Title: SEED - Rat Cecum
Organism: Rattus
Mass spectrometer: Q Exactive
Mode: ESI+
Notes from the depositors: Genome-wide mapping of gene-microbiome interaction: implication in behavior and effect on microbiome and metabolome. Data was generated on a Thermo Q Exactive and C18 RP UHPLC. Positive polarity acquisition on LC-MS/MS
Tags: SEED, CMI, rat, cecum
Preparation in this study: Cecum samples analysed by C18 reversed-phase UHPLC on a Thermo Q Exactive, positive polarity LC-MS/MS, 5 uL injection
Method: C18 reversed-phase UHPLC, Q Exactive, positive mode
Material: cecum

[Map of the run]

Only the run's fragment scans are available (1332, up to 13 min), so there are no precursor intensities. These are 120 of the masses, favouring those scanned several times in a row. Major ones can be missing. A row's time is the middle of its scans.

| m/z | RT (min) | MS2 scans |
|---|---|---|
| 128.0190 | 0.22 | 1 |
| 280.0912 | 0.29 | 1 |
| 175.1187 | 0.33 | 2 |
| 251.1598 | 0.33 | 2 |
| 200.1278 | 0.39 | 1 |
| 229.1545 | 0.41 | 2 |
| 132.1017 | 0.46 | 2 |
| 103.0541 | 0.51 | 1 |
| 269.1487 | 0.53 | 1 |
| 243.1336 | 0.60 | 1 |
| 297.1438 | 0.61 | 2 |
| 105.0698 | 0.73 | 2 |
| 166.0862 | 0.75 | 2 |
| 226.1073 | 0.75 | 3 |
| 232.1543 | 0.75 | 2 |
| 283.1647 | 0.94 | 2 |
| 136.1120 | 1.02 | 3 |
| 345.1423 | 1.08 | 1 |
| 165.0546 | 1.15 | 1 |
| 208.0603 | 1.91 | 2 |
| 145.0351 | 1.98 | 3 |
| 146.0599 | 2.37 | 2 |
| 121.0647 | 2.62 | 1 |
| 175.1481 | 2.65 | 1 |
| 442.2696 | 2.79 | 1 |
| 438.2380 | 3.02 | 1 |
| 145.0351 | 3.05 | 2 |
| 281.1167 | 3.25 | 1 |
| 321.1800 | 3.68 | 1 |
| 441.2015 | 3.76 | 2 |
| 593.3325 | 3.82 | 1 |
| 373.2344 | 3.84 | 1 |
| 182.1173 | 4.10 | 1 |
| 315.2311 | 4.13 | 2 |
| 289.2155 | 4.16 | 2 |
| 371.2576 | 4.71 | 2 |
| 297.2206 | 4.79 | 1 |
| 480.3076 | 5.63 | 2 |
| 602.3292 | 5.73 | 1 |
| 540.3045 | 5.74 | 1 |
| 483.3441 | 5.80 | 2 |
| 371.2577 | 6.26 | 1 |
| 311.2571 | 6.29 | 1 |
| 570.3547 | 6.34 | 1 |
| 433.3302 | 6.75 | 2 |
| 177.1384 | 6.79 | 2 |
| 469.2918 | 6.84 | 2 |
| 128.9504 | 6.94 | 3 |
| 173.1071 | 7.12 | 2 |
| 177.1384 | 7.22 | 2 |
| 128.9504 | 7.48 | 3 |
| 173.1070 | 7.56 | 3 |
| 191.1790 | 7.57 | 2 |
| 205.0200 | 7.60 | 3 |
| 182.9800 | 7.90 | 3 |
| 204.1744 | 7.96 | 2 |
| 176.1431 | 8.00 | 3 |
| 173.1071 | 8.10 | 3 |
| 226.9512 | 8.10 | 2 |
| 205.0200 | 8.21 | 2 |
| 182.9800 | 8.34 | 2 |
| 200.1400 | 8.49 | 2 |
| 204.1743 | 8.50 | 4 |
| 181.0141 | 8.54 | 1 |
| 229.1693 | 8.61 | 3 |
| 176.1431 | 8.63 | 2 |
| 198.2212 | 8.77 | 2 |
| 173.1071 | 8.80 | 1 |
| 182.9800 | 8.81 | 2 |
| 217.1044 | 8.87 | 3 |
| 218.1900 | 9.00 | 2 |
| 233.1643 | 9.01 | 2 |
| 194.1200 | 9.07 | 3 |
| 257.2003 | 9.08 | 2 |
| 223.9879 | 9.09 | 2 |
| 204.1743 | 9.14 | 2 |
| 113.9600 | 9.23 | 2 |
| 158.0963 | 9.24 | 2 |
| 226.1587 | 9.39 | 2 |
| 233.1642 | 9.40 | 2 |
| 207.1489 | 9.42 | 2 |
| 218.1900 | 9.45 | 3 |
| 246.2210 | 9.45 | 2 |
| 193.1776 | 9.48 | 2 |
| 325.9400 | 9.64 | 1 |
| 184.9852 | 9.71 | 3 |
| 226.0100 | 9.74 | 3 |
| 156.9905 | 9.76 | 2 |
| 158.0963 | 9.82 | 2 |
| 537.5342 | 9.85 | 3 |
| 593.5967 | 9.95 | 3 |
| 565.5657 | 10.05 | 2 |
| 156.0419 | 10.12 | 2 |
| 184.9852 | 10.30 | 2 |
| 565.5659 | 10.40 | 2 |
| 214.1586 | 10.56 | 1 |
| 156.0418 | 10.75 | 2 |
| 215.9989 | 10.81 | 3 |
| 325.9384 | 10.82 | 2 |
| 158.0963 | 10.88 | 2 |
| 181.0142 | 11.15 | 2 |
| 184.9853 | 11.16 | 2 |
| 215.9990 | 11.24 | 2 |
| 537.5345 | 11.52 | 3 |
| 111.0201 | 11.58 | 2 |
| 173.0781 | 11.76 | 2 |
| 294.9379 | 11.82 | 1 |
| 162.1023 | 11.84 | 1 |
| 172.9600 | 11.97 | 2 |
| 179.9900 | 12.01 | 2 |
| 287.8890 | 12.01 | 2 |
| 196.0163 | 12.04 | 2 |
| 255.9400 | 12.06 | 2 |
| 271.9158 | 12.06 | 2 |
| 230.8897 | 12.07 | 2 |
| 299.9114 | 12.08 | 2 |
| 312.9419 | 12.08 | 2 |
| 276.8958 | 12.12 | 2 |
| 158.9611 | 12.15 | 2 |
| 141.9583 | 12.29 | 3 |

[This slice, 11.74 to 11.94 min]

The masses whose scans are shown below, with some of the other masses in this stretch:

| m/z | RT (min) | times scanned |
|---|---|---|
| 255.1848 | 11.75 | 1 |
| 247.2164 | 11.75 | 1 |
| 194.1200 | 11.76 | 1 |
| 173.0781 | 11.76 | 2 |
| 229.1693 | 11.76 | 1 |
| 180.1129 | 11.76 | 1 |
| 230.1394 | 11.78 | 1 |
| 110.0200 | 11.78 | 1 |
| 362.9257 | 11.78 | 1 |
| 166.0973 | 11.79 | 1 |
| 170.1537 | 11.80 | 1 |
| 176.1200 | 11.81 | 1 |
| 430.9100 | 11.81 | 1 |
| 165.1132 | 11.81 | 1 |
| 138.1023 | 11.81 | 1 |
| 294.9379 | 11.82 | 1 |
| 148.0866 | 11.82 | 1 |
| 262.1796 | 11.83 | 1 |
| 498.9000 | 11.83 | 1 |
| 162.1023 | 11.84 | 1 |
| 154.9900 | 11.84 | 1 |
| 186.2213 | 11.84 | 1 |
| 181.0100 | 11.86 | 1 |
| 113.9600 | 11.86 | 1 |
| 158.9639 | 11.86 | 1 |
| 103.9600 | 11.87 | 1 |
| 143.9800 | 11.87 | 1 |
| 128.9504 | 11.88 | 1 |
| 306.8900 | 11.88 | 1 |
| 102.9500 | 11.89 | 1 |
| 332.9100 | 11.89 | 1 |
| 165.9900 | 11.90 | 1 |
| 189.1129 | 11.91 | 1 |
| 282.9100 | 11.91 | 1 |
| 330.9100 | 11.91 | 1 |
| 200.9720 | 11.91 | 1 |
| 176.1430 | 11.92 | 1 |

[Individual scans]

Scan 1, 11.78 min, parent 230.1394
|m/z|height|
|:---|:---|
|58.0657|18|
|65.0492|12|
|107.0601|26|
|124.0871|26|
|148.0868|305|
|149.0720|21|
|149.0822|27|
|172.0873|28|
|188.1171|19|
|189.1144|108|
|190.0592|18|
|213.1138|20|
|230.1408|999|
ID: Composition C12H16N5+; not identified further. Class: Diazines.
Assigned peaks:
- m/z 230.1408 C12H16N5+ precursor
- m/z 213.1138 C12H13N4+ (loss of NH3)
- m/z 188.1171 C11H14N3+ (loss of CH2N2)
- m/z 172.0873 C10H10N3+ (loss of C2H6N2)
- m/z 149.0822 C7H9N4+ (loss of C5H7N)
- m/z 148.0868 C8H10N3+ (loss of C4H6N2)
- m/z 124.0871 C6H10N3+ (loss of C6H6N2)
- m/z 107.0601 C6H7N2+ (loss of C6H9N3)
- m/z 58.0657 C3H8N+ (loss of C9H8N4)

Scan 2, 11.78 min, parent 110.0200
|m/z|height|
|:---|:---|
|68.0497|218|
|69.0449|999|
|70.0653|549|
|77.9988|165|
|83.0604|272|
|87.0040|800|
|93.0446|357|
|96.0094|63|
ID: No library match. No confident formula.

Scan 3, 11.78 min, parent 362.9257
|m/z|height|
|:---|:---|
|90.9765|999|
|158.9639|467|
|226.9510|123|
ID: Likely salt cluster ion.

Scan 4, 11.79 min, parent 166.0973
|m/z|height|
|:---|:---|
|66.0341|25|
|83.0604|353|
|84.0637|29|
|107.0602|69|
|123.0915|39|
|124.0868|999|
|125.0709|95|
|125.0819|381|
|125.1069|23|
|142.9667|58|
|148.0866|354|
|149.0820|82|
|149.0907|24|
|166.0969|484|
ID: Likely formula C8H11N3O ([M+H]+, ion C8H12N3O+).
Chance of each structure for C8H11N3O [M+H]+:
- N-(2,5-dimethylpyrimidin-4-yl)acetamide, CC(=O)Nc1nc(C)ncc1C (in silico): 0.09
- CC(=O)Nc1cnc(C)nc1C (in silico): 0.04
- CC(=O)Nc1nc(C)cnc1C (in silico): 0.04
- other: 0.83
Assigned peaks:
- m/z 166.0969 C8H12N3O+ precursor
- m/z 148.0866 C8H10N3+ (loss of H2O)
- m/z 125.0709 C6H9N2O+ (loss of C2H3N)
- m/z 124.0868 C6H10N3+ (loss of C2H2O)
- m/z 107.0602 C6H7N2+ (loss of C2H5NO)
- m/z 83.0604 C4H7N2+ (loss of C4H5NO)

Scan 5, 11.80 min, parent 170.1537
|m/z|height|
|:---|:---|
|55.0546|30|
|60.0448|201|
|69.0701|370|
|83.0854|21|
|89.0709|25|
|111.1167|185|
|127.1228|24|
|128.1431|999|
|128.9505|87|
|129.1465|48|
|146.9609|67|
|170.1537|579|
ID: Composition C10H20NO+; not identified further.
Assigned peaks:
- m/z 170.1537 C10H20NO+ precursor
- m/z 128.1431 C8H18N+ (loss of C2H2O)
- m/z 111.1167 C8H15+ (loss of C2H5NO)
- m/z 69.0701 C5H9+ (loss of C5H11NO)
- m/z 60.0448 C2H6NO+ (loss of C8H14)

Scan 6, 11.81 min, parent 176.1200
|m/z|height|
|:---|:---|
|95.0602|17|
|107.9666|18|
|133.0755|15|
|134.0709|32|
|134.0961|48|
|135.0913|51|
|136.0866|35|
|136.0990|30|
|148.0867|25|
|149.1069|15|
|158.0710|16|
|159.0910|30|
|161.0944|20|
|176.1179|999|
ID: Composition C10H14N3+; not identified further.
Assigned peaks:
- m/z 176.1179 C10H14N3+ precursor
- m/z 161.0944 C9H11N3+•
- m/z 159.0910 C10H11N2+ (loss of NH3)
- m/z 149.1069 C9H13N2+ (loss of HCN)
- m/z 148.0867 C8H10N3+ (loss of C2H4)
- m/z 136.0990 C8H12N2+•
- m/z 136.0866 C7H10N3+ (loss of C3H4)
- m/z 135.0913 C8H11N2+ (loss of C2H3N)
- m/z 134.0961 C9H12N+ (loss of CH2N2)
- m/z 134.0709 C7H8N3+ (loss of C3H6)
- m/z 133.0755 C8H9N2+ (loss of C2H5N)
- m/z 95.0602 C5H7N2+ (loss of C5H7N)

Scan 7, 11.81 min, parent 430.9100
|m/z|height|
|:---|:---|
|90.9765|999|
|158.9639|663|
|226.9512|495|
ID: Likely salt cluster ion.

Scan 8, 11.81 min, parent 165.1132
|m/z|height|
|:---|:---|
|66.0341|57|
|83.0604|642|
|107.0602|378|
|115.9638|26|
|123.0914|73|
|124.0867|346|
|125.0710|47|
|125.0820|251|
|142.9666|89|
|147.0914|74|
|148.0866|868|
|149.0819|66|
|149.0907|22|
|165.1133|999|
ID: Composition C8H13N4+; not identified further.
Assigned peaks:
- m/z 165.1133 C8H13N4+ precursor
- m/z 149.0819 C7H9N4+ (loss of CH4)
- m/z 148.0866 C8H10N3+ (loss of NH3)
- m/z 125.0820 C5H9N4+ (loss of C3H4)
- m/z 124.0867 C6H10N3+ (loss of C2H3N)
- m/z 123.0914 C7H11N2+ (loss of CH2N2)
- m/z 107.0602 C6H7N2+ (loss of C2H6N2)
- m/z 83.0604 C4H7N2+ (loss of C4H6N2)
- m/z 66.0341 C4H4N+ (loss of C4H9N3)

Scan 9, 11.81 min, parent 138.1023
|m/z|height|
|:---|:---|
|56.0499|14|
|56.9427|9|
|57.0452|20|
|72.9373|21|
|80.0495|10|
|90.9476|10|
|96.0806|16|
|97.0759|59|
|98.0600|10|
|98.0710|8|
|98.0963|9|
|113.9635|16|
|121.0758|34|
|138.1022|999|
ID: Composition C7H12N3+; not identified further.
Assigned peaks:
- m/z 138.1022 C7H12N3+ precursor
- m/z 121.0758 C7H9N2+ (loss of NH3)
- m/z 98.0963 C6H12N+ (loss of CN2)
- m/z 98.0710 C4H8N3+ (loss of C3H4)
- m/z 97.0759 C5H9N2+ (loss of C2H3N)
- m/z 96.0806 C6H10N+ (loss of CH2N2)
- m/z 80.0495 C5H6N+ (loss of C2H6N2)
- m/z 57.0452 C2H5N2+ (loss of C5H7N)
- m/z 56.0499 C3H6N+ (loss of C4H6N2)

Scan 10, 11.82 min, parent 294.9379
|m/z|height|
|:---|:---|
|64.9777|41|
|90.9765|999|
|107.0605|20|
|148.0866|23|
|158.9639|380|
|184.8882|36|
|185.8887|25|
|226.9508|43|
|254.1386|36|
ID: Likely salt cluster ion.

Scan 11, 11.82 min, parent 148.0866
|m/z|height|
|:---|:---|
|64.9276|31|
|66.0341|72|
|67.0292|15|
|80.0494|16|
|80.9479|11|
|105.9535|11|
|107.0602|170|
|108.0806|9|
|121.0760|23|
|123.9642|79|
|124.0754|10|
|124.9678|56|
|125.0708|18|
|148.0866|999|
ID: Comes out with scan 4, and the two masses fit one molecule, C8H11N3O, as [M+H]+ there and [M+H-H2O]+ here. The ion is then C8H10N3+.
Assigned peaks:
- m/z 148.0866 C8H10N3+ precursor
- m/z 121.0760 C7H9N2+ (loss of HCN)
- m/z 108.0806 C7H10N+ (loss of CN2)
- m/z 107.0602 C6H7N2+ (loss of C2H3N)
- m/z 80.0494 C5H6N+ (loss of C3H4N2)
- m/z 67.0292 C3H3N2+ (loss of C5H7N)
- m/z 66.0341 C4H4N+ (loss of C4H6N2)

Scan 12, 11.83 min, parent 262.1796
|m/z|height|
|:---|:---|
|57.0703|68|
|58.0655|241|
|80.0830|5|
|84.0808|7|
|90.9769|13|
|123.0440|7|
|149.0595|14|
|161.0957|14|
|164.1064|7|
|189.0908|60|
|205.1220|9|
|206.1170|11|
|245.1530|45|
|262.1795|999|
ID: Composition C16H24NO2+; not identified further.
Assigned peaks:
- m/z 262.1795 C16H24NO2+ precursor
- m/z 245.1530 C16H21O2+ (loss of NH3)
- m/z 206.1170 C12H16NO2+ (loss of C4H8)
- m/z 189.0908 C12H13O2+ (loss of C4H11N)
- m/z 161.0957 C11H13O+ (loss of C5H11NO)
- m/z 149.0595 C9H9O2+ (loss of C7H15N)
- m/z 58.0655 C3H8N+
- m/z 57.0703 C4H9+

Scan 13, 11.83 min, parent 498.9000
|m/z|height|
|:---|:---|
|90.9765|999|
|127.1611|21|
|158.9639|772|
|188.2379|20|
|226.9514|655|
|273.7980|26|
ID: Likely salt cluster ion.

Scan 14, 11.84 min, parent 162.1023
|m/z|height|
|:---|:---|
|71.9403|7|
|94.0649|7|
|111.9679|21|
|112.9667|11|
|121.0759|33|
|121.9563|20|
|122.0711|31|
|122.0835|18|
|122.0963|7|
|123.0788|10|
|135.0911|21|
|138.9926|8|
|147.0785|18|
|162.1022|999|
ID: Composition C9H12N3+; not identified further.
Assigned peaks:
- m/z 162.1022 C9H12N3+ precursor
- m/z 147.0785 C8H9N3+•
- m/z 135.0911 C8H11N2+ (loss of HCN)
- m/z 123.0788 C6H9N3+•
- m/z 122.0963 C8H12N+ (loss of CN2)
- m/z 122.0835 C7H10N2+•
- m/z 122.0711 C6H8N3+ (loss of C3H4)
- m/z 121.0759 C7H9N2+ (loss of C2H3N)
- m/z 94.0649 C6H8N+ (loss of C3H4N2)

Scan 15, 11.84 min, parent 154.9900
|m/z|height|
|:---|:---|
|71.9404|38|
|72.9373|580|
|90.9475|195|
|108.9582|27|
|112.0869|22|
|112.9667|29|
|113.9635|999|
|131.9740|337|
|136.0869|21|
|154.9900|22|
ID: Likely inorganic or metal-containing ion.

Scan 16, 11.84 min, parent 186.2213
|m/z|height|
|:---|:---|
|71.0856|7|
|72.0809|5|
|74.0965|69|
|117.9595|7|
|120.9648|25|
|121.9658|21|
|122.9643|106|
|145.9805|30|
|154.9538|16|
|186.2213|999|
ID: Best ion formula, uncertain: C12H28N+.

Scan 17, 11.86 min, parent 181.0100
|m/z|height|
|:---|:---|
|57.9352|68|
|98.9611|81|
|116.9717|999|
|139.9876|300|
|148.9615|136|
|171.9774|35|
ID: Likely inorganic or metal-containing ion.

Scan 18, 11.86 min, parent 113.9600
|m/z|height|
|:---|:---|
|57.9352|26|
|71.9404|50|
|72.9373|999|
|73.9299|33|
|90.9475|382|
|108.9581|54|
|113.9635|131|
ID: Likely inorganic or metal-containing ion.

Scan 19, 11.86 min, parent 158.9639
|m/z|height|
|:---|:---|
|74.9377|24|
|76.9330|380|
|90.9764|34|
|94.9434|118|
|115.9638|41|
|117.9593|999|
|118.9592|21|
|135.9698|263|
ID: Likely salt cluster ion.

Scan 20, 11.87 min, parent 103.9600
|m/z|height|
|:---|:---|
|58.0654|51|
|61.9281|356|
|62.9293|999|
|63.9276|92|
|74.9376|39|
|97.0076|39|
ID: Likely inorganic or metal-containing ion.

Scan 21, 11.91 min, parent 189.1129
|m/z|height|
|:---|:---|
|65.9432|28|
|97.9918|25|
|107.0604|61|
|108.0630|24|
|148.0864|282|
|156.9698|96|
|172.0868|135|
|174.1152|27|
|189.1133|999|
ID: Composition C10H13N4+; not identified further.
Assigned peaks:
- m/z 189.1133 C10H13N4+ precursor
- m/z 172.0868 C10H10N3+ (loss of NH3)
- m/z 148.0864 C8H10N3+ (loss of C2H3N)
- m/z 107.0604 C6H7N2+ (loss of C4H6N2)

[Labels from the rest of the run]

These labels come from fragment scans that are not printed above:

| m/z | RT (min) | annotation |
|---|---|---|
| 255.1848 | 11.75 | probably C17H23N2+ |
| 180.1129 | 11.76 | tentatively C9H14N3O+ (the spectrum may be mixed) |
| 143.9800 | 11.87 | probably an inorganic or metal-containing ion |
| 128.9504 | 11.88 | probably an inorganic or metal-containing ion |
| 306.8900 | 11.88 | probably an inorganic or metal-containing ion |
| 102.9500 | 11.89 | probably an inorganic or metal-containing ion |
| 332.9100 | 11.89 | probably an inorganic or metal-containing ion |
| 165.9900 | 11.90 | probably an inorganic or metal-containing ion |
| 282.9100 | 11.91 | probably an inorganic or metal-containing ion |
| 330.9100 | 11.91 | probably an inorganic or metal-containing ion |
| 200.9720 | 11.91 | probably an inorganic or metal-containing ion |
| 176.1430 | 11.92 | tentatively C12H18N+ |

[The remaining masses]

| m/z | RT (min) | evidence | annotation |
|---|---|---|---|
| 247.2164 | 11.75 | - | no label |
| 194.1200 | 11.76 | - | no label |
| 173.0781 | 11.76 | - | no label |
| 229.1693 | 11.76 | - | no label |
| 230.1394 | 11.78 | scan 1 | C12H16N5+ |
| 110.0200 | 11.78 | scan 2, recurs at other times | no label (perhaps background, or a peak's tail) |
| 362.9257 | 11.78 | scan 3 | probably a salt cluster ion |
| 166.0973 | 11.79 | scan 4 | probably C8H11N3O [M+H]+ |
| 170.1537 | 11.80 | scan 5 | C10H20NO+ |
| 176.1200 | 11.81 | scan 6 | C10H14N3+ |
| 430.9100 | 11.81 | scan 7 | probably a salt cluster ion |
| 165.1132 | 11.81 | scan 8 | C8H13N4+ |
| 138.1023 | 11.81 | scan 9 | C7H12N3+ |
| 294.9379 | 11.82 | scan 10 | probably a salt cluster ion |
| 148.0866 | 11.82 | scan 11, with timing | probably [M+H-H2O]+ of the molecule that gives 166.0973 (C8H11N3O) |
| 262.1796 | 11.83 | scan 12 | C16H24NO2+ |
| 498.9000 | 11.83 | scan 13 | probably a salt cluster ion |
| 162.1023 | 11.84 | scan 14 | C9H12N3+ |
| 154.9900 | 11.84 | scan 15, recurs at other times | probably an inorganic or metal-containing ion (perhaps background, or a peak's tail) |
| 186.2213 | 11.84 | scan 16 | tentatively C12H28N+ |
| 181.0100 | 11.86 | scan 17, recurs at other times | probably an inorganic or metal-containing ion (perhaps background, or a peak's tail) |
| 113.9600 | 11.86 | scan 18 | probably an inorganic or metal-containing ion |
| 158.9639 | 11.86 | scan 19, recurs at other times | probably a salt cluster ion (perhaps background, or a peak's tail) |
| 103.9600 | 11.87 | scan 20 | probably an inorganic or metal-containing ion |
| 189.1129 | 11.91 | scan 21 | C10H13N4+ |

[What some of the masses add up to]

- At 11.79 min, 2 masses probably come from one molecule, C8H11N3O: 166.0973 [M+H]+ and 148.0866 [M+H-H2O]+.